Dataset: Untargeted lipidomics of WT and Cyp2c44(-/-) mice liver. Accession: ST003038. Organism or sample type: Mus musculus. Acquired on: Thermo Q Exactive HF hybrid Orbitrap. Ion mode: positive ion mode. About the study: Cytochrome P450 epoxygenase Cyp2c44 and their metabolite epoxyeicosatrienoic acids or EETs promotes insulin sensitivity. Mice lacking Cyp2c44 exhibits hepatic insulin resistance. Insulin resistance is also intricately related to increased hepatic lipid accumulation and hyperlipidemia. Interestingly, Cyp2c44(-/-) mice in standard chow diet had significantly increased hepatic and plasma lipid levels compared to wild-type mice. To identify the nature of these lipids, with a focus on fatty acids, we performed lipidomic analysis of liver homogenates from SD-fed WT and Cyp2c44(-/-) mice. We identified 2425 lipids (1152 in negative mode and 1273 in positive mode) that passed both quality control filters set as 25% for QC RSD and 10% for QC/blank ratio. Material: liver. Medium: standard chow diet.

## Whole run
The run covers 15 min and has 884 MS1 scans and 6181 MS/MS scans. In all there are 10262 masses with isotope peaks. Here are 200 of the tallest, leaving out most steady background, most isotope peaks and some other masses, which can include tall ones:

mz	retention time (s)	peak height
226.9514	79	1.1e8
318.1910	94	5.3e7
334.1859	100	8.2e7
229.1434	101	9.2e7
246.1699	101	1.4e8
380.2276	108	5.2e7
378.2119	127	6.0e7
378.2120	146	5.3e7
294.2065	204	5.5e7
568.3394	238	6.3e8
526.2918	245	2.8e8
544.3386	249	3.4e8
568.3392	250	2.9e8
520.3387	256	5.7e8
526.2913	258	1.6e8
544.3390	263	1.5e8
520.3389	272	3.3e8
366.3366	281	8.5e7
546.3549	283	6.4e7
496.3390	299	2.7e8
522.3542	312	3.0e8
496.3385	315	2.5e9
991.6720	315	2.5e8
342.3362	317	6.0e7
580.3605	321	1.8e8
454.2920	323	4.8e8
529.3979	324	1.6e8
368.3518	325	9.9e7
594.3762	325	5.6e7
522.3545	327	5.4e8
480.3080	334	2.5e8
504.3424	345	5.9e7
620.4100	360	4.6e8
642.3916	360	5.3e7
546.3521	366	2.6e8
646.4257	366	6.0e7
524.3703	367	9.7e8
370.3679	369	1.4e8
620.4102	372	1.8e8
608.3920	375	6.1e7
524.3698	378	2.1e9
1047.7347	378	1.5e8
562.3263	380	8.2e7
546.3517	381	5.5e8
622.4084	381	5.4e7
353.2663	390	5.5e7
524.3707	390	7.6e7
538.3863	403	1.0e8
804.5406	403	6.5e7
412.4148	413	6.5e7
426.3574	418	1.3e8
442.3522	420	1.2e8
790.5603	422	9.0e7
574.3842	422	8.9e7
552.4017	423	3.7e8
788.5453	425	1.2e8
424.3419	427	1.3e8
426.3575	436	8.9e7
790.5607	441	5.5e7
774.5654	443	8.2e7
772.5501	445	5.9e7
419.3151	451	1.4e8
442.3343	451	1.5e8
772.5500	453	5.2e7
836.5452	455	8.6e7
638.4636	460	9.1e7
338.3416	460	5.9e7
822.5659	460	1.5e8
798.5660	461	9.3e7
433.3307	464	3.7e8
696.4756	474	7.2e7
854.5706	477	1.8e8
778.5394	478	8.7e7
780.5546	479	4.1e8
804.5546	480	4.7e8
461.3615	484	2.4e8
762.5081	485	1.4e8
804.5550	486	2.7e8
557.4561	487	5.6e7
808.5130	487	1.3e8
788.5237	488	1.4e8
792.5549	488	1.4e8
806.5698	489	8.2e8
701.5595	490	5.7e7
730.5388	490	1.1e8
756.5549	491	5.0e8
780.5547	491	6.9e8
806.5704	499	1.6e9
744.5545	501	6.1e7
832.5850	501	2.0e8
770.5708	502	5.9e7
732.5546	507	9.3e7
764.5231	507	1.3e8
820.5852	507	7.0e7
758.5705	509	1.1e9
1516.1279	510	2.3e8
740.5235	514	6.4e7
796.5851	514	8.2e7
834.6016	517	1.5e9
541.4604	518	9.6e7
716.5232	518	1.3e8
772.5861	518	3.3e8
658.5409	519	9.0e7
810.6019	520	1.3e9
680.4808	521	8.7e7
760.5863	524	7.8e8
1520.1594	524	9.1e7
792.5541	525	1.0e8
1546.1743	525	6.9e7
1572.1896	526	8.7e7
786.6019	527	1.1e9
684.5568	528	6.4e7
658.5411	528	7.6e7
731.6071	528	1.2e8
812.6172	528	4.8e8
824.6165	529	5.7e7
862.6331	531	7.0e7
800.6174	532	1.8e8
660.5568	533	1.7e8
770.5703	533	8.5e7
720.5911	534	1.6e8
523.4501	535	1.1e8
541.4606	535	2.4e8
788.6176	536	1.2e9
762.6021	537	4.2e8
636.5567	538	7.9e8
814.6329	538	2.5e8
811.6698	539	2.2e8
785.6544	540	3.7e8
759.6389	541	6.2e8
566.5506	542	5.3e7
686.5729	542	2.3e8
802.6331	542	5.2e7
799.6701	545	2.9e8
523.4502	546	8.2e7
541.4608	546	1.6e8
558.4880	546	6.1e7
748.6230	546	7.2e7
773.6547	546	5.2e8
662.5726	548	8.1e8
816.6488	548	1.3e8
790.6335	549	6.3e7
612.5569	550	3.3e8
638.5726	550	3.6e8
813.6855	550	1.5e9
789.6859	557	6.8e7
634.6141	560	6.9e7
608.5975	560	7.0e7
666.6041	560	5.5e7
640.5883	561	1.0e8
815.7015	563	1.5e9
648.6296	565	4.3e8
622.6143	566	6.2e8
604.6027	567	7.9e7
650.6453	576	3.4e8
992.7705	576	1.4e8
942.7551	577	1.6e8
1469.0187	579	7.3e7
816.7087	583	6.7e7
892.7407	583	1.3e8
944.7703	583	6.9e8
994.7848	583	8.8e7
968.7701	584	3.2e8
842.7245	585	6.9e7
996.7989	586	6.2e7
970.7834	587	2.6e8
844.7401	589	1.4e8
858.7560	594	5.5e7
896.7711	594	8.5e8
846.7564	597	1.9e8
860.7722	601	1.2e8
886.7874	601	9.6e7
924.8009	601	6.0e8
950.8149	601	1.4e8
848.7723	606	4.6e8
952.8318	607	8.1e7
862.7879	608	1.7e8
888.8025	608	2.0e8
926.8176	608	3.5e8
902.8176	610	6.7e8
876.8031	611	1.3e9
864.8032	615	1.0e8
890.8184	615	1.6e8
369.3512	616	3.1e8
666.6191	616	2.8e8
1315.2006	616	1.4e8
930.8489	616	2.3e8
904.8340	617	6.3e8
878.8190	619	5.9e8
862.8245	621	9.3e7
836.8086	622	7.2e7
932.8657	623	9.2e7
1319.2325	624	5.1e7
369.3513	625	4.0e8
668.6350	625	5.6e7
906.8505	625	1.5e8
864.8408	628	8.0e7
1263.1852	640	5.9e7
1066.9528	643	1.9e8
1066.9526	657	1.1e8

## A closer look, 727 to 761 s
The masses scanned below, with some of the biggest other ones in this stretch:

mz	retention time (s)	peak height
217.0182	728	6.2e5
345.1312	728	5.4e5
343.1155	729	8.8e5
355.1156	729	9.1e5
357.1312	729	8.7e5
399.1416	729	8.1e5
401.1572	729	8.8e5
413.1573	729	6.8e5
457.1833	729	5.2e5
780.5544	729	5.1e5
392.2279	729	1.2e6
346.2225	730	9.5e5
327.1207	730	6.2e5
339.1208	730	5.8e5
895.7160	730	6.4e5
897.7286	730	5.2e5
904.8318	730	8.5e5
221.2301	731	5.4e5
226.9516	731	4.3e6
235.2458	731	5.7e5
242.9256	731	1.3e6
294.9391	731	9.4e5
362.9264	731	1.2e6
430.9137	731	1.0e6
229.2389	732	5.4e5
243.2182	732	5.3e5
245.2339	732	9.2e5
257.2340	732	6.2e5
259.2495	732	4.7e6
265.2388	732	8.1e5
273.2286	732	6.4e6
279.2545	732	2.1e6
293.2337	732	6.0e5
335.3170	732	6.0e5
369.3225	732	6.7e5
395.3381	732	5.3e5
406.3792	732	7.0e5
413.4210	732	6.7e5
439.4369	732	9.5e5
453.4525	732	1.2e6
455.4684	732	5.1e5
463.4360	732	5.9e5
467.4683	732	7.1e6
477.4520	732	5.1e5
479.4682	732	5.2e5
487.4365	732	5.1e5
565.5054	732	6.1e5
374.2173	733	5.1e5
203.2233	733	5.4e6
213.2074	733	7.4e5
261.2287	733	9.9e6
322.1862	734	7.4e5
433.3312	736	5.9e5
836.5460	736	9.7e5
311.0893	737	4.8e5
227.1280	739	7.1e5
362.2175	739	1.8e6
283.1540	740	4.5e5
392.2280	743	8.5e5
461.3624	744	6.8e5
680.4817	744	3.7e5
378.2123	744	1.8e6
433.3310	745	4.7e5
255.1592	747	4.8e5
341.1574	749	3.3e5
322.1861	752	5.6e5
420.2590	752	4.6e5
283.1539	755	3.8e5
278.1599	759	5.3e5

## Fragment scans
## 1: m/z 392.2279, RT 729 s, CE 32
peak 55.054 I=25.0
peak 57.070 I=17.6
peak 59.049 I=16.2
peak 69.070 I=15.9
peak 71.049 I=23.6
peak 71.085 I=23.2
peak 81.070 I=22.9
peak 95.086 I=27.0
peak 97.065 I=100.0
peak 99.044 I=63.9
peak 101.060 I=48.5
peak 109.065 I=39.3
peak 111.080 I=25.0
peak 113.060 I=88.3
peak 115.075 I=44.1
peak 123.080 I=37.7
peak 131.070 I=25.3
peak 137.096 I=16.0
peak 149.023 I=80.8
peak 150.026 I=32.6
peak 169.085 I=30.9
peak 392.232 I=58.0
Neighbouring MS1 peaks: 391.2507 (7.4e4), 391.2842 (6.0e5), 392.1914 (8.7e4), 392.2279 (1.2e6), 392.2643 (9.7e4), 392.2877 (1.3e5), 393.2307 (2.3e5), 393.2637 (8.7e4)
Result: Small ions: 137.096 C9H13O+, 131.070 C6H11O3+, 115.075 C6H11O2+, 95.086 C7H11+, 81.070 C6H9+, 71.085 C5H11+, 69.070 C5H9+, 59.049 C3H7O+, 57.070 C4H9+, 55.054 C4H7+. Formula candidates: C22H34NO3S+ 0.09.

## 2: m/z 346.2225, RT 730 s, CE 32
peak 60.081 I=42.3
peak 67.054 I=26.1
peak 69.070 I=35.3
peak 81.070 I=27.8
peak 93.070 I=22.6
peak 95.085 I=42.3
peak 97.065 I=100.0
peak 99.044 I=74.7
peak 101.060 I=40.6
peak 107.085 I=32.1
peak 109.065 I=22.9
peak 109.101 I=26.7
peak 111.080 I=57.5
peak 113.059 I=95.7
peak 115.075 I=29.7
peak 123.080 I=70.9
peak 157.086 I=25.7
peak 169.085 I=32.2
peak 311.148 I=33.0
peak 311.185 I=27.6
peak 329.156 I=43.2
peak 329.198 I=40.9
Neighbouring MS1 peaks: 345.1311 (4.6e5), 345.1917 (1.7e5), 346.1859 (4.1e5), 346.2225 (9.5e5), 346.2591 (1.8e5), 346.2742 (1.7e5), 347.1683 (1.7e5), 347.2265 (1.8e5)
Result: Formula candidates: C17H32NO6+ 0.91. Assuming C17H32NO6+: assigned ions: 311.185 C17H27O5+, 169.085 C9H13O3+, 157.086 C8H13O3+, 115.075 C6H11O2+, 113.059 C6H9O2+, 111.080 C7H11O+, 109.101 C8H13+, 109.065 C7H9O+, 107.085 C8H11+, 101.060 C5H9O2+, 99.044 C5H7O2+, 97.065 C6H9O+, 95.085 C7H11+, 93.070 C7H9+, 81.070 C6H9+, 69.070 C5H9+, 67.054 C5H7+. The spectrum may be mixed.

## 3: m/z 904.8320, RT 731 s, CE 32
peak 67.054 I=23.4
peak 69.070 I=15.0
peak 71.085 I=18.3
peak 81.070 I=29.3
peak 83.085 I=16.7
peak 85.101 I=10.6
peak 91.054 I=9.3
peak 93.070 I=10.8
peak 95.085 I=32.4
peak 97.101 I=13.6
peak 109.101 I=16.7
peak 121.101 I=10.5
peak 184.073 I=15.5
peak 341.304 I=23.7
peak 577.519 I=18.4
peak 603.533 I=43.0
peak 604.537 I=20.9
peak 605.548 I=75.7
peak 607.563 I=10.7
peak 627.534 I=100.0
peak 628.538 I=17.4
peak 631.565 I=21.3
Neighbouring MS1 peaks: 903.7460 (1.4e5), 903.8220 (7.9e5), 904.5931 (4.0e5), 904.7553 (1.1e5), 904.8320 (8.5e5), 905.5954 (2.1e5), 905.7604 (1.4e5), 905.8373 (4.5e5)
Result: Level 3: TG 54:2 | C57H106O6 | [M+NH4]+. Only the total of carbons and double bonds is known.
Annotated peaks: m/z 631.565 C41H75O4+; m/z 607.563 C39H75O4+; m/z 605.548 C39H73O4+; m/z 603.533 C39H71O4+; m/z 577.519 C37H69O4+; m/z 341.304 C21H41O3+; m/z 109.101 C8H13+; m/z 97.101 C7H13+; m/z 95.085 C7H11+; m/z 93.070 C7H9+; m/z 91.054 C7H7+; m/z 85.101 C6H13+; m/z 83.085 C6H11+; m/z 81.070 C6H9+; m/z 71.085 C5H11+; m/z 69.070 C5H9+; m/z 67.054 C5H7+

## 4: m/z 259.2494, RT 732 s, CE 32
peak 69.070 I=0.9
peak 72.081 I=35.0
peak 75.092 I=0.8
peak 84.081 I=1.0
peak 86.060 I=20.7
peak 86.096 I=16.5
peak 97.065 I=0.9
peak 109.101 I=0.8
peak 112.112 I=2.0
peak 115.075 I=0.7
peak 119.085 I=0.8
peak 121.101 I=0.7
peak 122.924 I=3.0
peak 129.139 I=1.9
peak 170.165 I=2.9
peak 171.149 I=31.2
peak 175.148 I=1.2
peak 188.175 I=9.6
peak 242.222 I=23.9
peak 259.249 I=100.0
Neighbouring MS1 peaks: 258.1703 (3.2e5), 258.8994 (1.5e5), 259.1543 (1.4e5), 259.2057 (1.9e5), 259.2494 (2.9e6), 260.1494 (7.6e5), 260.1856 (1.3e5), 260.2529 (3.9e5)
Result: Likely formula C13H30N4O ([M+H]+, ion C13H31N4O+). (p = 1.00). Class: Carboxylic acids and derivatives.
Annotated peaks: m/z 259.249 precursor; m/z 242.222 C13H28N3O+ loss of NH3; m/z 188.175 C9H22N3O+ loss of C4H9N; m/z 171.149 C9H19N2O+ loss of C4H12N2; m/z 170.165 C9H20N3+ loss of C4H11NO; m/z 129.139 C7H17N2+; m/z 112.112 C7H14N+; m/z 86.096 C5H12N+; m/z 86.060 C4H8NO+; m/z 72.081 C4H10N+
Candidates for C13H30N4O [M+H]+, with the chance of each: 2-amino-N-[3-(4-aminobutylamino)propyl]-4-methylpentanamide, CC(C)CC(N)C(=O)NCCCNCCCCN (0.21); CCC(C)C(N)C(=O)NCCCNCCCCN (in silico) (0.10); something else (0.69)

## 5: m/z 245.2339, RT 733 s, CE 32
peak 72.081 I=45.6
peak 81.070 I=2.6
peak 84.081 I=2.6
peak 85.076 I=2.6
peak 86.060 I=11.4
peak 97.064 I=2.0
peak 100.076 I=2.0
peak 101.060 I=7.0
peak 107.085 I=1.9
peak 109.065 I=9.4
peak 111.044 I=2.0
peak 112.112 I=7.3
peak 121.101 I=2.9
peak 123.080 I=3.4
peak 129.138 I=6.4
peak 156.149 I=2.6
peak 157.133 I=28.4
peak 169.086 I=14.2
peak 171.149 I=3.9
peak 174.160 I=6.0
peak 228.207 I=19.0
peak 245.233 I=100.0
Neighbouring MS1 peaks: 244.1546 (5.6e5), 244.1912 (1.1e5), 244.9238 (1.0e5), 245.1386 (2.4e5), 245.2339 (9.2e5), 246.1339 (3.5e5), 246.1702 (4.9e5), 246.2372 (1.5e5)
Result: Likely formula C12H28N4O ([M+H]+, ion C12H29N4O+). (p = 0.99). Class: Carboxylic acids and derivatives.
Annotated peaks: m/z 245.233 precursor; m/z 228.207 C12H26N3O+ loss of NH3; m/z 174.160 C8H20N3O+ loss of C4H9N; m/z 171.149 C9H19N2O+ loss of C3H10N2; m/z 157.133 C8H17N2O+ loss of C4H12N2; m/z 156.149 C8H18N3+ loss of C4H11NO; m/z 129.138 C7H17N2+; m/z 112.112 C7H14N+; m/z 109.065 C7H9O+; m/z 107.085 C8H11+; m/z 100.076 C5H10NO+; m/z 97.064 C6H9O+; m/z 86.060 C4H8NO+; m/z 85.076 C4H9N2+; m/z 84.081 C5H10N+; m/z 81.070 C6H9+; m/z 72.081 C4H10N+
Candidates for C12H28N4O [M+H]+, with the chance of each: 2-amino-N-[3-(4-aminobutylamino)propyl]-3-methylbutanamide, CC(C)C(N)C(=O)NCCCNCCCCN (0.40); CC(=O)NCCCNCCCNCCCCN (0.05); something else (0.55)

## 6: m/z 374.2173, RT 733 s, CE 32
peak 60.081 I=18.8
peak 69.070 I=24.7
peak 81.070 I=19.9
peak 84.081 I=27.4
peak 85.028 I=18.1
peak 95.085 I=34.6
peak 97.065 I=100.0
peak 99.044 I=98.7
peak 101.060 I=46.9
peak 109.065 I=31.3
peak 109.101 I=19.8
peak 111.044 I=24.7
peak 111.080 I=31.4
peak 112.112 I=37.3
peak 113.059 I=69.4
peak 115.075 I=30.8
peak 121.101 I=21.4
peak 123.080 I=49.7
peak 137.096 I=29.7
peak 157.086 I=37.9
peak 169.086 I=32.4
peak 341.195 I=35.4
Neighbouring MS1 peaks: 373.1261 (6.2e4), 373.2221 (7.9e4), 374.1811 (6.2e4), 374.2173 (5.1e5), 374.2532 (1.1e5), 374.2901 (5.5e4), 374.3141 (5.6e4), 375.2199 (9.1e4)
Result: Ion formula C18H32NO7+; adduct and structure open. (p = 0.93).
Annotated peaks: m/z 169.086 C9H13O3+; m/z 157.086 C8H13O3+; m/z 137.096 C9H13O+; m/z 115.075 C6H11O2+; m/z 113.059 C6H9O2+; m/z 111.080 C7H11O+; m/z 111.044 C6H7O2+; m/z 109.101 C8H13+; m/z 109.065 C7H9O+; m/z 101.060 C5H9O2+; m/z 99.044 C5H7O2+; m/z 97.065 C6H9O+; m/z 95.085 C7H11+; m/z 85.028 C4H5O2+; m/z 81.070 C6H9+; m/z 69.070 C5H9+

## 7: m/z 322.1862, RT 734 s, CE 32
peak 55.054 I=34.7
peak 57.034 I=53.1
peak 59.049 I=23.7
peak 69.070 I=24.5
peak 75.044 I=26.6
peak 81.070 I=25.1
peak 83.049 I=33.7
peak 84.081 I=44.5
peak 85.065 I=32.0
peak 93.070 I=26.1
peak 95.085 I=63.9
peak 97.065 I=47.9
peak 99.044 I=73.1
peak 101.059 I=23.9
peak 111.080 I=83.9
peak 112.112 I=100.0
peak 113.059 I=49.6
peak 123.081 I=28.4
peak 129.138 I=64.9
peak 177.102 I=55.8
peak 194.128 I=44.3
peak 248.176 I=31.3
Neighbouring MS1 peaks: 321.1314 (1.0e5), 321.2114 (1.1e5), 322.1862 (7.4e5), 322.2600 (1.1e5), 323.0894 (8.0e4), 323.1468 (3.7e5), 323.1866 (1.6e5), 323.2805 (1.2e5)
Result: Tentative composition C14H28NO7+. (p = 0.90).
Annotated peaks: m/z 113.059 C6H9O2+; m/z 111.080 C7H11O+; m/z 101.059 C5H9O2+; m/z 99.044 C5H7O2+; m/z 97.065 C6H9O+; m/z 95.085 C7H11+; m/z 93.070 C7H9+; m/z 85.065 C5H9O+; m/z 83.049 C5H7O+; m/z 81.070 C6H9+; m/z 75.044 C3H7O2+; m/z 69.070 C5H9+; m/z 59.049 C3H7O+; m/z 57.034 C3H5O+; m/z 55.054 C4H7+

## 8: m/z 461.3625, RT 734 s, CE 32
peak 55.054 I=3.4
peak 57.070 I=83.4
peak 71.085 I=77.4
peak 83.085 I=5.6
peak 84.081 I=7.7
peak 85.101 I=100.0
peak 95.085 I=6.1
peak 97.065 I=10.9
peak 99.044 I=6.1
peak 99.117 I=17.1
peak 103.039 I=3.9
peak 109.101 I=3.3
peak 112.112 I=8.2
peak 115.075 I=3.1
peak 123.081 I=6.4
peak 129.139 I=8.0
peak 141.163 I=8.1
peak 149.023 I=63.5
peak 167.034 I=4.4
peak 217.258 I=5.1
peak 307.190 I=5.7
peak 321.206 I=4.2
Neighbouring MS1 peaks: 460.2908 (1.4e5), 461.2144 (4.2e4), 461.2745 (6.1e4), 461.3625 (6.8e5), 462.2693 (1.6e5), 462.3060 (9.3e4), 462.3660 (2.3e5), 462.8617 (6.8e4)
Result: [M+H]+ of C29H48O4; a weak lead is CC(C)CCCCCCCCOC(=O)c1ccccc1C(=O)OCCCCCCCC(C)C or something close to it. (p = 0.51). Class: Benzene and substituted derivatives.
Annotated peaks: m/z 321.206 C19H29O4+; m/z 307.190 C18H27O4+; m/z 167.034 C8H7O4+; m/z 149.023 C8H5O3+; m/z 141.163 C10H21+; m/z 99.117 C7H15+; m/z 99.044 C5H7O2+; m/z 97.065 C6H9O+; m/z 95.085 C7H11+; m/z 85.101 C6H13+; m/z 83.085 C6H11+; m/z 71.085 C5H11+; m/z 57.070 C4H9+
Candidates for C29H48O4 [M+H]+, with the chance of each: CC(C)CCCCCCCCOC(=O)c1ccccc1C(=O)OCCCCCCCC(C)C (0.09); 1-O-decyl 2-O-undecyl benzene-1,2-dicarboxylate, CCCCCCCCCCCOC(=O)c1ccccc1C(=O)OCCCCCCCCCC (0.08); CC(C)CCCCCCCCCCOC(=O)c1ccccc1C(=O)OCCCCCC(C)C (0.05); 1-O-decyl 2-O-(9-methyldecyl) benzene-1,2-dicarboxylate, CCCCCCCCCCOC(=O)c1ccccc1C(=O)OCCCCCCCCC(C)C (0.04); 2-O-(8-methylnonyl) 1-O-undecyl benzene-1,2-dicarboxylate, CCCCCCCCCCCOC(=O)c1ccccc1C(=O)OCCCCCCCC(C)C (0.03); something else (0.71)

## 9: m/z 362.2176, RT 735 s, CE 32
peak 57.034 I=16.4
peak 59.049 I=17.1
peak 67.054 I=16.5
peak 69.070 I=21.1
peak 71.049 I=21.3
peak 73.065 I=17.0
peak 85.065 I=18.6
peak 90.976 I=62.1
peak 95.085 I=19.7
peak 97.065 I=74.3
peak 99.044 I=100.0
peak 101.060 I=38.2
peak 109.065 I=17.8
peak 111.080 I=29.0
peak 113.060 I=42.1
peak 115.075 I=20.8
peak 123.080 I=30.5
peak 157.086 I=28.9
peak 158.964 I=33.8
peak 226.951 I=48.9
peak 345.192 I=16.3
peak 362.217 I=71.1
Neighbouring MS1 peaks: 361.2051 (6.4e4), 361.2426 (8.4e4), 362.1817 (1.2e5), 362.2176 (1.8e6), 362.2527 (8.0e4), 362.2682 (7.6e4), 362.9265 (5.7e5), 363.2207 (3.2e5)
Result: Likely formula C17H28O7 ([M+NH4]+, ion C17H32NO7+). (p = 0.90).
Annotated peaks: m/z 362.217 precursor; m/z 345.192 C17H29O7+ loss of NH3; m/z 157.086 C8H13O3+; m/z 115.075 C6H11O2+; m/z 113.060 C6H9O2+; m/z 111.080 C7H11O+; m/z 109.065 C7H9O+; m/z 101.060 C5H9O2+; m/z 99.044 C5H7O2+; m/z 97.065 C6H9O+; m/z 95.085 C7H11+; m/z 85.065 C5H9O+; m/z 73.065 C4H9O+; m/z 71.049 C4H7O+; m/z 69.070 C5H9+; m/z 67.054 C5H7+; m/z 59.049 C3H7O+; m/z 57.034 C3H5O+

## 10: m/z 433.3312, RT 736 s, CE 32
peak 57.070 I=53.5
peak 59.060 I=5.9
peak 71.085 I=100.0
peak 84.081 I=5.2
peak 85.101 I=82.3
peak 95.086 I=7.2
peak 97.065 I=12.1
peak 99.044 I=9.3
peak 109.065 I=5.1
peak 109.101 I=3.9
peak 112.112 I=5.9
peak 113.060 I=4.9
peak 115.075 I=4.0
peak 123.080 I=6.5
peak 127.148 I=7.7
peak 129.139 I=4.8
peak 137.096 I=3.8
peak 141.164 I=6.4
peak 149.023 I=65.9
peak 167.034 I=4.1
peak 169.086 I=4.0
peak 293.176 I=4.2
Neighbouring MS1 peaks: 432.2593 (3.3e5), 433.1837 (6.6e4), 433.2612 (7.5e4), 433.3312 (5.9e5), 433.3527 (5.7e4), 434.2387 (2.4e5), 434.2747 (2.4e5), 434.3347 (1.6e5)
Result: [M+H]+ of C27H44O4; a weak lead is CCCCCCCCCCOC(=O)c1ccccc1C(=O)OCCC(C)CC(C)(C)C or something close to it. (p = 0.52). Class: Benzene and substituted derivatives.
Annotated peaks: m/z 293.176 C17H25O4+; m/z 169.086 C9H13O3+; m/z 167.034 C8H7O4+; m/z 149.023 C8H5O3+; m/z 141.164 C10H21+; m/z 127.148 C9H19+; m/z 115.075 C6H11O2+; m/z 113.060 C6H9O2+; m/z 109.065 C7H9O+; m/z 99.044 C5H7O2+; m/z 97.065 C6H9O+; m/z 95.086 C7H11+; m/z 85.101 C6H13+; m/z 71.085 C5H11+; m/z 57.070 C4H9+

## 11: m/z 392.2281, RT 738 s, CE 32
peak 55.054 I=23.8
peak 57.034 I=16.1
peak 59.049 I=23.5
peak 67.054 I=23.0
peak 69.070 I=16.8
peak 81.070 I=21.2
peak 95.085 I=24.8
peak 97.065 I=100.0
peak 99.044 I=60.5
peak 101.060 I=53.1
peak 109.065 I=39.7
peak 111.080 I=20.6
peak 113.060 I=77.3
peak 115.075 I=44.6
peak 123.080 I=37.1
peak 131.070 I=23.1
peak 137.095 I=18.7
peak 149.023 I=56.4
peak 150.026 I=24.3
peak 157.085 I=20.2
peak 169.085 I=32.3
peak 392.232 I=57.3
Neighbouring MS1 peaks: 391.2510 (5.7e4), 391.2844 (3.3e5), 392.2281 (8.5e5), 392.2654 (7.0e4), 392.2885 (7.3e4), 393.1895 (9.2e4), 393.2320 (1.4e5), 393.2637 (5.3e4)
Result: Formula candidates: C18H34NO8+ 0.76. Assuming C18H34NO8+: assigned product ions: 169.085 C9H13O3+, 157.085 C8H13O3+, 149.023 C8H5O3+, 137.095 C9H13O+, 131.070 C6H11O3+, 115.075 C6H11O2+, 113.060 C6H9O2+, 111.080 C7H11O+, 109.065 C7H9O+, 101.060 C5H9O2+, 99.044 C5H7O2+, 97.065 C6H9O+, 95.085 C7H11+, 81.070 C6H9+, 69.070 C5H9+, 67.054 C5H7+, 59.049 C3H7O+, 57.034 C3H5O+, 55.054 C4H7+.

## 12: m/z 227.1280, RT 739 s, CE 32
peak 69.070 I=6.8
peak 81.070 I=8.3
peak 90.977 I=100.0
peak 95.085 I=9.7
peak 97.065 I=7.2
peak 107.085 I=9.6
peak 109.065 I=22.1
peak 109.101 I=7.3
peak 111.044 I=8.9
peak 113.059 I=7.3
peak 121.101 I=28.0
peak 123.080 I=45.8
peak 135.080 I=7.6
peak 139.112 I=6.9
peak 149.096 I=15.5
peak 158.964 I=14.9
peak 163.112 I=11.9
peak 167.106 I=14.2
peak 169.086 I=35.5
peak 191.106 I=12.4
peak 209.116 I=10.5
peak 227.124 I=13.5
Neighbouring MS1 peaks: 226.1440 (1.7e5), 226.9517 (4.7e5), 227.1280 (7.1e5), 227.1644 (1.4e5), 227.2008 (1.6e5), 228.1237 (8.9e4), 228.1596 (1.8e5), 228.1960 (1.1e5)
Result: Likely formula C12H18O4 ([M+H]+, ion C12H19O4+). (p = 0.84) The spectrum may be mixed.
Annotated peaks: m/z 209.116 C12H17O3+ loss of H2O; m/z 191.106 C12H15O2+ loss of 2 H2O; m/z 169.086 C9H13O3+ loss of C3H6O; m/z 167.106 C10H15O2+ loss of C2H4O2; m/z 163.112 C11H15O+ loss of CH2O2 + H2O; m/z 149.096 C10H13O+ loss of C2H6O3; m/z 139.112 C9H15O+ loss of C3H4O3; m/z 135.080 C9H11O+ loss of C3H8O3; m/z 113.059 C6H9O2+; m/z 111.044 C6H7O2+; m/z 109.101 C8H13+; m/z 109.065 C7H9O+; m/z 107.085 C8H11+; m/z 97.065 C6H9O+; m/z 95.085 C7H11+; m/z 81.070 C6H9+; m/z 69.070 C5H9+

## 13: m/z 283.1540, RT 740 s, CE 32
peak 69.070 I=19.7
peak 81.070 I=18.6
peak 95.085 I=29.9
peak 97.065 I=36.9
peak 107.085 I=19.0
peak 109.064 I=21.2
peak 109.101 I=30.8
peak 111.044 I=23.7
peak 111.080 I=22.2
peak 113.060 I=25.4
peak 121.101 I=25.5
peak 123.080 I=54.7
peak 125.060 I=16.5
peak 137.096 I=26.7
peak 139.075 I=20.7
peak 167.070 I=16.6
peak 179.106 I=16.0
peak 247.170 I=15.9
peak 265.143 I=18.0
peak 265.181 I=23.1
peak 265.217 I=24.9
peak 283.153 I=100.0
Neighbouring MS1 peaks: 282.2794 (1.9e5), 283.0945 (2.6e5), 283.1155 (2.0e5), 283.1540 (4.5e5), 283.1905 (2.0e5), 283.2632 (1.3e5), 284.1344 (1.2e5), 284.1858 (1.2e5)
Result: Likely formula C15H22O5 ([M+H]+, ion C15H23O5+). (p = 0.85) The spectrum may be mixed.
Annotated peaks: m/z 283.153 precursor; m/z 265.143 C15H21O4+ loss of H2O; m/z 179.106 C11H15O2+; m/z 167.070 C9H11O3+; m/z 139.075 C8H11O2+; m/z 137.096 C9H13O+; m/z 125.060 C7H9O2+; m/z 113.060 C6H9O2+; m/z 111.080 C7H11O+; m/z 111.044 C6H7O2+; m/z 109.101 C8H13+; m/z 109.064 C7H9O+; m/z 107.085 C8H11+; m/z 97.065 C6H9O+; m/z 95.085 C7H11+; m/z 81.070 C6H9+; m/z 69.070 C5H9+
Candidates for C15H22O5 [M+H]+, with the chance of each: artemisinin, CC1CCC2C(C)C(=O)OC3OC4(C)CCC1C32OO4 (0.48); CC(C=CC1(O)C2(C)COC1(C)CC(O)C2)=CC(=O)O (0.08); 3,4-dimethyl-5-carboxyethyl-2-furanhexanoic acid, Cc1c(CCCCCC(=O)O)oc(CCC(=O)O)c1C (0.05); 2,3,4-tris[(E)-prop-1-enoxy]-6,8-dioxabicyclo[3.2.1]octane, CC=COC1C2COC(O2)C(OC=CC)C1OC=CC (0.04); something else (0.35)

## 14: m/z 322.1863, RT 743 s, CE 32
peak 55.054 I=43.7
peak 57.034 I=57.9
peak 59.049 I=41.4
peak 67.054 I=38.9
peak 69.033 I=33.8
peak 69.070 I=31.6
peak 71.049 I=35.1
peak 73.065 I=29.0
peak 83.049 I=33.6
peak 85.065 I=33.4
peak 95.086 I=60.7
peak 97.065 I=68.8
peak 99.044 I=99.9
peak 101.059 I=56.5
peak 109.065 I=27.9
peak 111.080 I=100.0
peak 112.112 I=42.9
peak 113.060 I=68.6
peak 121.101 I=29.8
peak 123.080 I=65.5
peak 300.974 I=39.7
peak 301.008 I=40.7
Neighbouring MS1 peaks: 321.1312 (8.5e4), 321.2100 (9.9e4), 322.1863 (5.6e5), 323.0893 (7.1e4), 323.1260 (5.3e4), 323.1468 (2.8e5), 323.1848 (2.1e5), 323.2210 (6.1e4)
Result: Tentative composition C14H28NO7+. (p = 0.90).
Annotated peaks: m/z 113.060 C6H9O2+; m/z 111.080 C7H11O+; m/z 109.065 C7H9O+; m/z 101.059 C5H9O2+; m/z 99.044 C5H7O2+; m/z 97.065 C6H9O+; m/z 95.086 C7H11+; m/z 85.065 C5H9O+; m/z 83.049 C5H7O+; m/z 73.065 C4H9O+; m/z 71.049 C4H7O+; m/z 69.070 C5H9+; m/z 69.033 C4H5O+; m/z 67.054 C5H7+; m/z 59.049 C3H7O+; m/z 57.034 C3H5O+; m/z 55.054 C4H7+

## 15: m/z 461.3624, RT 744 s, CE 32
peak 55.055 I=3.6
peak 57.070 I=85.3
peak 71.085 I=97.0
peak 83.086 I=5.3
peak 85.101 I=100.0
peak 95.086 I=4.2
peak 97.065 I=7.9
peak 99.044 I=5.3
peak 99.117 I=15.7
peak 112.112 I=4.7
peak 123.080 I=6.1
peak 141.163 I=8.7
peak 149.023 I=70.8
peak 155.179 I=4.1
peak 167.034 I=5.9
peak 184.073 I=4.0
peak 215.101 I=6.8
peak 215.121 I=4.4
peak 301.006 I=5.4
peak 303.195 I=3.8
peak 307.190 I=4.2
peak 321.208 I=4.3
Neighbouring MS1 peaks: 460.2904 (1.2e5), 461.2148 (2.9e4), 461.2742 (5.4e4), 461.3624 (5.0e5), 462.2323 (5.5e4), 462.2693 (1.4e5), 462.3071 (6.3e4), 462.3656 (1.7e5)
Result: [M+H]+ of C29H48O4; a weak lead is CC(C)CCCCCCCCOC(=O)c1ccccc1C(=O)OCCCCCCCC(C)C or something close to it. (p = 0.51). Class: Benzene and substituted derivatives.
Annotated peaks: m/z 307.190 C18H27O4+; m/z 167.034 C8H7O4+; m/z 155.179 C11H23+; m/z 149.023 C8H5O3+; m/z 141.163 C10H21+; m/z 99.117 C7H15+; m/z 99.044 C5H7O2+; m/z 97.065 C6H9O+; m/z 95.086 C7H11+; m/z 85.101 C6H13+; m/z 83.086 C6H11+; m/z 71.085 C5H11+; m/z 57.070 C4H9+
Candidates for C29H48O4 [M+H]+, with the chance of each: CC(C)CCCCCCCCOC(=O)c1ccccc1C(=O)OCCCCCCCC(C)C (0.09); 1-O-decyl 2-O-undecyl benzene-1,2-dicarboxylate, CCCCCCCCCCCOC(=O)c1ccccc1C(=O)OCCCCCCCCCC (0.08); CC(C)CCCCCCCCCCOC(=O)c1ccccc1C(=O)OCCCCCC(C)C (0.05); 1-O-decyl 2-O-(9-methyldecyl) benzene-1,2-dicarboxylate, CCCCCCCCCCOC(=O)c1ccccc1C(=O)OCCCCCCCCC(C)C (0.04); 2-O-(8-methylnonyl) 1-O-undecyl benzene-1,2-dicarboxylate, CCCCCCCCCCCOC(=O)c1ccccc1C(=O)OCCCCCCCC(C)C (0.03); something else (0.71)

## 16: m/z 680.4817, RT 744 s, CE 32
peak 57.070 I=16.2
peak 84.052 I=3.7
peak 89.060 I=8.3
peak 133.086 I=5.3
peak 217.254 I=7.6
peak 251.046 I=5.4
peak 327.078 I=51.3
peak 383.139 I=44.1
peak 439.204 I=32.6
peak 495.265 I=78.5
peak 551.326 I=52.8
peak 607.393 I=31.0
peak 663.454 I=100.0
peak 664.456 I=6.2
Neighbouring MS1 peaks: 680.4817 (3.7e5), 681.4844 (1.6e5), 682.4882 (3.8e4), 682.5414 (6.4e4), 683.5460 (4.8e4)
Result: [M+NH4]+ of C42H63O4P; best candidate, uncertain: Tris(2,4-di-tert-butylphenyl)phosphate, CC(C)(C)c1ccc(OP(=O)(Oc2ccc(C(C)(C)C)cc2C(C)(C)C)Oc2ccc(C(C)(C)C)cc2C(C)(C)C)c(C(C)(C)C)c1. (p = 0.55). Class: Organic phosphoric acids and derivatives.
Annotated peaks: m/z 663.454 C42H64O4P+ loss of NH3; m/z 607.393 C38H56O4P+ loss of C4H11N; m/z 551.326 C34H48O4P+; m/z 495.265 C30H40O4P+; m/z 439.204 C26H32O4P+; m/z 383.139 C22H24O4P+; m/z 251.046 C12H12O4P+; m/z 57.070 C4H9+
Candidates for C42H63O4P [M+NH4]+, with the chance of each: Tris(2,4-di-tert-butylphenyl)phosphate, CC(C)(C)c1ccc(OP(=O)(Oc2ccc(C(C)(C)C)cc2C(C)(C)C)Oc2ccc(C(C)(C)C)cc2C(C)(C)C)c(C(C)(C)C)c1 (0.55); something else (0.45)

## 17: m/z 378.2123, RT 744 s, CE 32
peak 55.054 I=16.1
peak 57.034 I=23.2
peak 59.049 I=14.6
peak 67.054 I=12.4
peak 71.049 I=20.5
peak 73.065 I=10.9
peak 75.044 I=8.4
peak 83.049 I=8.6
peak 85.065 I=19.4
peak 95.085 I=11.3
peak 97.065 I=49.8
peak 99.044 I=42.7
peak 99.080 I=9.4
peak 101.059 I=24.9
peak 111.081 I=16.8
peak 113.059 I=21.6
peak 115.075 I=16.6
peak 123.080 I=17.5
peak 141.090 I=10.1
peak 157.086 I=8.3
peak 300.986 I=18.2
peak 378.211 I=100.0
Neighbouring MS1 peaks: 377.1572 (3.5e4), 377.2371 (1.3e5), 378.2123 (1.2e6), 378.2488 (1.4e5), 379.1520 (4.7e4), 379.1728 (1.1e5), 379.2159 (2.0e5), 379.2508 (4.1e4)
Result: Tentative composition C17H32NO8+. (p = 0.70).
Annotated peaks: m/z 378.211 precursor; m/z 157.086 C8H13O3+; m/z 141.090 C8H13O2+; m/z 115.075 C6H11O2+; m/z 113.059 C6H9O2+; m/z 111.081 C7H11O+; m/z 101.059 C5H9O2+; m/z 99.080 C6H11O+; m/z 99.044 C5H7O2+; m/z 97.065 C6H9O+; m/z 95.085 C7H11+; m/z 85.065 C5H9O+; m/z 83.049 C5H7O+; m/z 75.044 C3H7O2+; m/z 73.065 C4H9O+; m/z 71.049 C4H7O+; m/z 67.054 C5H7+; m/z 59.049 C3H7O+; m/z 57.034 C3H5O+; m/z 55.054 C4H7+

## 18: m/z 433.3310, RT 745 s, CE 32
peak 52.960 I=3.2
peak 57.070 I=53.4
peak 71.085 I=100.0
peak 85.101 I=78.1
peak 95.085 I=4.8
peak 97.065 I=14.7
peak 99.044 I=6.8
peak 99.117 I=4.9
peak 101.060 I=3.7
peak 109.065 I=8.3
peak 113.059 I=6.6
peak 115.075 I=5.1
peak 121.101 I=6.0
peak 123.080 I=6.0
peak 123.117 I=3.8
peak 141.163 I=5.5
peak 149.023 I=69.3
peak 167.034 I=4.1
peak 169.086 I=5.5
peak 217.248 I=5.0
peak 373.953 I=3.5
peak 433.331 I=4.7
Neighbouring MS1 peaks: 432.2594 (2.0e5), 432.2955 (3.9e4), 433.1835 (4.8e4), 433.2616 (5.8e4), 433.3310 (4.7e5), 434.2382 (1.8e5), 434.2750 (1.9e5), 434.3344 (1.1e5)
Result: Likely formula C27H44O4 ([M+H]+, ion C27H45O4+). (p = 0.89). Class: Benzene and substituted derivatives.
Annotated peaks: m/z 433.331 precursor; m/z 169.086 C9H13O3+; m/z 167.034 C8H7O4+; m/z 149.023 C8H5O3+; m/z 141.163 C10H21+; m/z 115.075 C6H11O2+; m/z 113.059 C6H9O2+; m/z 109.065 C7H9O+; m/z 99.117 C7H15+; m/z 99.044 C5H7O2+; m/z 97.065 C6H9O+; m/z 95.085 C7H11+; m/z 85.101 C6H13+; m/z 71.085 C5H11+; m/z 57.070 C4H9+
Candidates for C27H44O4 [M+H]+, with the chance of each: CC(C)CCCCCCCOC(=O)c1ccccc1C(=O)OCCCCCCC(C)C (0.14); 2-O-decyl 1-O-nonyl benzene-1,2-dicarboxylate, CCCCCCCCCCOC(=O)c1ccccc1C(=O)OCCCCCCCCC (0.09); something else (0.77)

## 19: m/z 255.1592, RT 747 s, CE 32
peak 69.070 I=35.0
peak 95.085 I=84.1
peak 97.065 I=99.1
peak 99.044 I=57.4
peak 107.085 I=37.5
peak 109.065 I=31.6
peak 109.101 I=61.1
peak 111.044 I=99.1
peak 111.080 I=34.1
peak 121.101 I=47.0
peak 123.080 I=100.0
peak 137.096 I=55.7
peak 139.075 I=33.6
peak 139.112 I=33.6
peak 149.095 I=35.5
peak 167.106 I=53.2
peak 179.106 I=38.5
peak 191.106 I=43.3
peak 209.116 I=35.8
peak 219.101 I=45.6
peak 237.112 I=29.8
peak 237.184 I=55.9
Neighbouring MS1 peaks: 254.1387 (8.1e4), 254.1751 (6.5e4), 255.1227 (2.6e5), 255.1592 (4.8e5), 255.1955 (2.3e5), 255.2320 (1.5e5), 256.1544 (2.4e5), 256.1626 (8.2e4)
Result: Likely formula C14H22O4 ([M+H]+, ion C14H23O4+). (p = 0.78) The spectrum may be mixed.
Annotated peaks: m/z 209.116 C12H17O3+ loss of C2H6O; m/z 191.106 C12H15O2+; m/z 179.106 C11H15O2+ loss of C3H8O2; m/z 167.106 C10H15O2+ loss of C4H8O2; m/z 149.095 C10H13O+; m/z 139.112 C9H15O+; m/z 139.075 C8H11O2+; m/z 137.096 C9H13O+; m/z 111.080 C7H11O+; m/z 111.044 C6H7O2+; m/z 109.101 C8H13+; m/z 109.065 C7H9O+; m/z 107.085 C8H11+; m/z 99.044 C5H7O2+; m/z 97.065 C6H9O+; m/z 95.085 C7H11+; m/z 69.070 C5H9+

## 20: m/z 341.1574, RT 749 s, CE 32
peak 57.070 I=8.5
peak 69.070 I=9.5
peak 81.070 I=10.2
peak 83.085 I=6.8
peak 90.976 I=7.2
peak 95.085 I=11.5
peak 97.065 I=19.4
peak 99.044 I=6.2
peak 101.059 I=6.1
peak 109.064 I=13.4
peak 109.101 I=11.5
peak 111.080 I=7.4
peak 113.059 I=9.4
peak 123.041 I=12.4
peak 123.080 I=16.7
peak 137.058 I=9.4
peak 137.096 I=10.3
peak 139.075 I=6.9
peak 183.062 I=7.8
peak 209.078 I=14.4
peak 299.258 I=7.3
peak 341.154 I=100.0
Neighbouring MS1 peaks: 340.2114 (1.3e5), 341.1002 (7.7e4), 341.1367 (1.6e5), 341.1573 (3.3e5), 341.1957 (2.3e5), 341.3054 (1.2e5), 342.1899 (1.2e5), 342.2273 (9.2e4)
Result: Likely formula C15H26O7 ([M+Na]+, ion C15H26NaO7+). A better scan would help confirm this. (p = 0.72) The spectrum may be mixed.
Annotated peaks: m/z 341.154 precursor; m/z 209.078 C9H14NaO4+; m/z 183.062 C7H12NaO4+; m/z 139.075 C8H11O2+; m/z 137.096 C9H13O+; m/z 137.058 C6H10NaO2+; m/z 123.041 C5H8NaO2+; m/z 113.059 C6H9O2+; m/z 111.080 C7H11O+; m/z 109.101 C8H13+; m/z 109.064 C7H9O+; m/z 101.059 C5H9O2+; m/z 99.044 C5H7O2+; m/z 97.065 C6H9O+; m/z 95.085 C7H11+; m/z 83.085 C6H11+; m/z 81.070 C6H9+; m/z 69.070 C5H9+; m/z 57.070 C4H9+

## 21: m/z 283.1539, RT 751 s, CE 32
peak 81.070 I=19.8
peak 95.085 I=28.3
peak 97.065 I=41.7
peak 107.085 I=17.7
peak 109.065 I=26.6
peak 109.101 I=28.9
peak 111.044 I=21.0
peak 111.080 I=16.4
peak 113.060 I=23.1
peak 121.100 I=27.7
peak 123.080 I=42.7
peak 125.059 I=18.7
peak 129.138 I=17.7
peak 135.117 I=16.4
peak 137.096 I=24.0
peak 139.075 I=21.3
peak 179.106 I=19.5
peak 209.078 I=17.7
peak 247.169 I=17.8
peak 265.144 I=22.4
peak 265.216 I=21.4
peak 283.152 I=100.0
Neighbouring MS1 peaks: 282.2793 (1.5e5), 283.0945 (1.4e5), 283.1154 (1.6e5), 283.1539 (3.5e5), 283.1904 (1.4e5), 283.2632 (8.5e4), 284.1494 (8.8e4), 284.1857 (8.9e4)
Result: Likely formula C15H22O5 ([M+H]+, ion C15H23O5+). (p = 0.74) The spectrum may be mixed.
Annotated peaks: m/z 283.152 precursor; m/z 265.144 C15H21O4+ loss of H2O; m/z 179.106 C11H15O2+; m/z 139.075 C8H11O2+; m/z 137.096 C9H13O+; m/z 135.117 C10H15+; m/z 125.059 C7H9O2+; m/z 113.060 C6H9O2+; m/z 111.080 C7H11O+; m/z 111.044 C6H7O2+; m/z 109.101 C8H13+; m/z 109.065 C7H9O+; m/z 107.085 C8H11+; m/z 97.065 C6H9O+; m/z 95.085 C7H11+; m/z 81.070 C6H9+
Candidates for C15H22O5 [M+H]+, with the chance of each: artemisinin, CC1CCC2C(C)C(=O)OC3OC4(C)CCC1C32OO4 (0.28); CC(C=CC1(O)C2(C)COC1(C)CC(O)C2)=CC(=O)O (0.09); CC1CCC23OOC(C)(O2)C2OC3(C1)C(C)C(=O)C2C (0.05); something else (0.58)

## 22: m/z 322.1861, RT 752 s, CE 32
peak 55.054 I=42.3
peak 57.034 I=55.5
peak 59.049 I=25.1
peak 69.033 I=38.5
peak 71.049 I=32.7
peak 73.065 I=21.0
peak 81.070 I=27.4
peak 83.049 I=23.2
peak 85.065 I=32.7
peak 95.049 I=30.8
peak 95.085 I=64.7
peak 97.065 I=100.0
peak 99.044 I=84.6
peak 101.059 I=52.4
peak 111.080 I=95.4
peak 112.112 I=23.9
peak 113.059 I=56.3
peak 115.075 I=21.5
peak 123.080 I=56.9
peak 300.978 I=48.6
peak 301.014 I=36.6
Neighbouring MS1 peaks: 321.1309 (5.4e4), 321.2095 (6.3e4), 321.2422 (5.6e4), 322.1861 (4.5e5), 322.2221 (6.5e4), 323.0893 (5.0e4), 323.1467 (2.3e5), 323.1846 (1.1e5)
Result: Tentative composition C14H28NO7+. (p = 0.90).
Annotated peaks: m/z 115.075 C6H11O2+; m/z 113.059 C6H9O2+; m/z 111.080 C7H11O+; m/z 101.059 C5H9O2+; m/z 99.044 C5H7O2+; m/z 97.065 C6H9O+; m/z 95.085 C7H11+; m/z 95.049 C6H7O+; m/z 85.065 C5H9O+; m/z 83.049 C5H7O+; m/z 81.070 C6H9+; m/z 73.065 C4H9O+; m/z 71.049 C4H7O+; m/z 69.033 C4H5O+; m/z 59.049 C3H7O+; m/z 57.034 C3H5O+; m/z 55.054 C4H7+

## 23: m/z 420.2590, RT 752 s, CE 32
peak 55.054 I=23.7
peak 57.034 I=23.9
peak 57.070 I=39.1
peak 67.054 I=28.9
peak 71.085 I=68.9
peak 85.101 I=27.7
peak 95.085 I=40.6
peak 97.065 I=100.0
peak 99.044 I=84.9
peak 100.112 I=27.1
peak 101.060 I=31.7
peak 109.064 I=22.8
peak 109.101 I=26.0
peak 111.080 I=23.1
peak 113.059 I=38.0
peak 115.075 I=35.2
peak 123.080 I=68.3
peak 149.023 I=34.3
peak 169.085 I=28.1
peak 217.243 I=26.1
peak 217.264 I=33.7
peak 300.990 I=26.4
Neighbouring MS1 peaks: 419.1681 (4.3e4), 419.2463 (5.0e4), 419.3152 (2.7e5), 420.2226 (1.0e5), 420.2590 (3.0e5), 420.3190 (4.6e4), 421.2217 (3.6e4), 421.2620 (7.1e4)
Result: Tentative composition C20H38NO8+. (p = 0.87).
Annotated peaks: m/z 169.085 C9H13O3+; m/z 149.023 C8H5O3+; m/z 115.075 C6H11O2+; m/z 113.059 C6H9O2+; m/z 111.080 C7H11O+; m/z 109.101 C8H13+; m/z 109.064 C7H9O+; m/z 101.060 C5H9O2+; m/z 99.044 C5H7O2+; m/z 97.065 C6H9O+; m/z 95.085 C7H11+; m/z 85.101 C6H13+; m/z 71.085 C5H11+; m/z 67.054 C5H7+; m/z 57.070 C4H9+; m/z 57.034 C3H5O+; m/z 55.054 C4H7+

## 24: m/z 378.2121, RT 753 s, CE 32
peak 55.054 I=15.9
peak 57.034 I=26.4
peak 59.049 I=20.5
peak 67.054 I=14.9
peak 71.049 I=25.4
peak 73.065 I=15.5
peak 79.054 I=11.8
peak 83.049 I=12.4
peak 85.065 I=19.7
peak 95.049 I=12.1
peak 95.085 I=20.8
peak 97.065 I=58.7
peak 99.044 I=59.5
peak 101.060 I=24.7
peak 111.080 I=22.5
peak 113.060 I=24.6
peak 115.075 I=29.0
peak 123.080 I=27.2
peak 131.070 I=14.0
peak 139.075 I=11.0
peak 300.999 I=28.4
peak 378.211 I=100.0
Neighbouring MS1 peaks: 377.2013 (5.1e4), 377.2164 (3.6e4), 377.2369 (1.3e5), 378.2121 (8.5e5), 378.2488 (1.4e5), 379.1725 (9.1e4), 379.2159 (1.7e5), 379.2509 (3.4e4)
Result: Likely formula C17H28O8 ([M+NH4]+, ion C17H32NO8+). (p = 0.86).
Annotated peaks: m/z 378.211 precursor; m/z 139.075 C8H11O2+; m/z 131.070 C6H11O3+; m/z 115.075 C6H11O2+; m/z 113.060 C6H9O2+; m/z 111.080 C7H11O+; m/z 101.060 C5H9O2+; m/z 99.044 C5H7O2+; m/z 97.065 C6H9O+; m/z 95.085 C7H11+; m/z 95.049 C6H7O+; m/z 85.065 C5H9O+; m/z 83.049 C5H7O+; m/z 79.054 C6H7+; m/z 73.065 C4H9O+; m/z 71.049 C4H7O+; m/z 67.054 C5H7+; m/z 59.049 C3H7O+; m/z 57.034 C3H5O+; m/z 55.054 C4H7+

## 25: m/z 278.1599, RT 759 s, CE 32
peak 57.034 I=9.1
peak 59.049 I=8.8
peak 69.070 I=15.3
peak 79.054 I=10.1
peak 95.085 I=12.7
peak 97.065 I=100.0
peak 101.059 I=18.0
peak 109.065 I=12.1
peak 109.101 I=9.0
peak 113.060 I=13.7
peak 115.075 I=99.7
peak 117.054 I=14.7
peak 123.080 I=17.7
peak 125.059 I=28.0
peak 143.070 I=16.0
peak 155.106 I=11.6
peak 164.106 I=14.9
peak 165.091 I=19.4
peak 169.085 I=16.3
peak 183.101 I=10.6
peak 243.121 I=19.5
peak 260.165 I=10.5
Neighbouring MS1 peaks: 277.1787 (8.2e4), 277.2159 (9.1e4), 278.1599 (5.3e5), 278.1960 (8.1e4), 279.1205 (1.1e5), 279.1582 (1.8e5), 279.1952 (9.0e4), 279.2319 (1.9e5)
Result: Ion formula C12H24NO6+; adduct and structure open. (p = 0.96).
Annotated peaks: m/z 243.121 C12H19O5+ loss of H2O + NH3; m/z 183.101 C10H15O3+; m/z 169.085 C9H13O3+; m/z 165.091 C10H13O2+; m/z 164.106 C10H14NO+; m/z 155.106 C9H15O2+; m/z 143.070 C7H11O3+; m/z 125.059 C7H9O2+; m/z 117.054 C5H9O3+; m/z 115.075 C6H11O2+; m/z 113.060 C6H9O2+; m/z 109.101 C8H13+; m/z 109.065 C7H9O+; m/z 101.059 C5H9O2+; m/z 97.065 C6H9O+; m/z 95.085 C7H11+; m/z 79.054 C6H7+; m/z 69.070 C5H9+; m/z 59.049 C3H7O+; m/z 57.034 C3H5O+

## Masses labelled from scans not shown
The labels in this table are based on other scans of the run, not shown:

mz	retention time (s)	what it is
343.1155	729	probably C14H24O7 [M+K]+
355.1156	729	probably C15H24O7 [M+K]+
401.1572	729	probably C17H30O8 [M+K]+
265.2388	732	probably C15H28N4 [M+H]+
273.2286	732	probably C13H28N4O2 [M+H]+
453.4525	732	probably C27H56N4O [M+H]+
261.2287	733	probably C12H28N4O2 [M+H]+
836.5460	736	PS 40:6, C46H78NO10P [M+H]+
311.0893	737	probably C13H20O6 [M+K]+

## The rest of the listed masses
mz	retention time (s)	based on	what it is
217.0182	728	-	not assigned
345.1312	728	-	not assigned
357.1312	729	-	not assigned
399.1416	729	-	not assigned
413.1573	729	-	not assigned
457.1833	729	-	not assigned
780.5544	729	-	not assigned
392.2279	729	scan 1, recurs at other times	not assigned (perhaps background, or a peak's tail)
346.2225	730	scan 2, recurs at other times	not assigned (perhaps background, or a peak's tail)
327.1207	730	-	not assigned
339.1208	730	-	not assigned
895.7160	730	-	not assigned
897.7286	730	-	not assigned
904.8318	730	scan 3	TG 54:2, C57H106O6 [M+NH4]+
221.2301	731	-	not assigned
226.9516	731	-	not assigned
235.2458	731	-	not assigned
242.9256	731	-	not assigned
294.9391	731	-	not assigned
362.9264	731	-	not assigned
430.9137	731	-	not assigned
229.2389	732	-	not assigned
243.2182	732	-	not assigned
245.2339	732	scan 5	probably C12H28N4O [M+H]+
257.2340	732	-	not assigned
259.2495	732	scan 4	probably C13H30N4O [M+H]+
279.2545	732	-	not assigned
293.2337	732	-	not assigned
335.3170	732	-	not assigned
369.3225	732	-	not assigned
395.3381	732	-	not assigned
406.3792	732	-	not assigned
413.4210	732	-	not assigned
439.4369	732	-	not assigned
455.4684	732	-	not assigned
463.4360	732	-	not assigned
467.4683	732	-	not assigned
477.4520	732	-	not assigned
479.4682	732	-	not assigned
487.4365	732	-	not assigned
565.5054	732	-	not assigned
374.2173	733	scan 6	C18H32NO7+
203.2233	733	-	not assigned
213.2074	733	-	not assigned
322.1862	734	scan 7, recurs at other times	tentatively C14H28NO7+ (perhaps background, or a peak's tail)
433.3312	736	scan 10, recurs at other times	tentatively CCCCCCCCCCOC(=O)c1ccccc1C(=O)OCCC(C)CC(C)(C)C or an isomer, C27H44O4 [M+H]+, usually a lab contaminant (perhaps background, or a peak's tail)
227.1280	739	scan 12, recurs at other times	probably C12H18O4 [M+H]+ (the spectrum may be mixed) (perhaps background, or a peak's tail)
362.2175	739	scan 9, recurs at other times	probably C17H28O7 [M+NH4]+ (perhaps background, or a peak's tail)
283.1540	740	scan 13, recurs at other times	probably C15H22O5 [M+H]+ (the spectrum may be mixed) (perhaps background, or a peak's tail)
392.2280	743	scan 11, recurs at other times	not assigned (perhaps background, or a peak's tail)
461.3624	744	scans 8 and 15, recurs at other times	tentatively CC(C)CCCCCCCCOC(=O)c1ccccc1C(=O)OCCCCCCCC(C)C or an isomer, C29H48O4 [M+H]+, usually a lab contaminant (perhaps background, or a peak's tail)
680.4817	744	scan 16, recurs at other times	tentatively Tris(2,4-di-tert-butylphenyl)phosphate, C42H63O4P [M+NH4]+, usually a lab contaminant (perhaps background, or a peak's tail)
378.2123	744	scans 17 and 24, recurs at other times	probably C17H28O8 [M+NH4]+ (perhaps background, or a peak's tail)
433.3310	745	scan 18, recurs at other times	probably C27H44O4 [M+H]+ (perhaps background, or a peak's tail)
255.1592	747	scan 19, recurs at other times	probably C14H22O4 [M+H]+ (the spectrum may be mixed) (perhaps background, or a peak's tail)
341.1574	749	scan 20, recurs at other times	probably C15H26O7 [M+Na]+ (the spectrum may be mixed) (perhaps background, or a peak's tail)
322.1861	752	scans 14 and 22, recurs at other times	tentatively C14H28NO7+ (perhaps background, or a peak's tail)
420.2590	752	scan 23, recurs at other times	tentatively C20H38NO8+ (perhaps background, or a peak's tail)
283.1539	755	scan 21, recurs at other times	probably C15H22O5 [M+H]+ (the spectrum may be mixed) (perhaps background, or a peak's tail)
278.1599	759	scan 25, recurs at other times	C12H24NO6+ (perhaps background, or a peak's tail)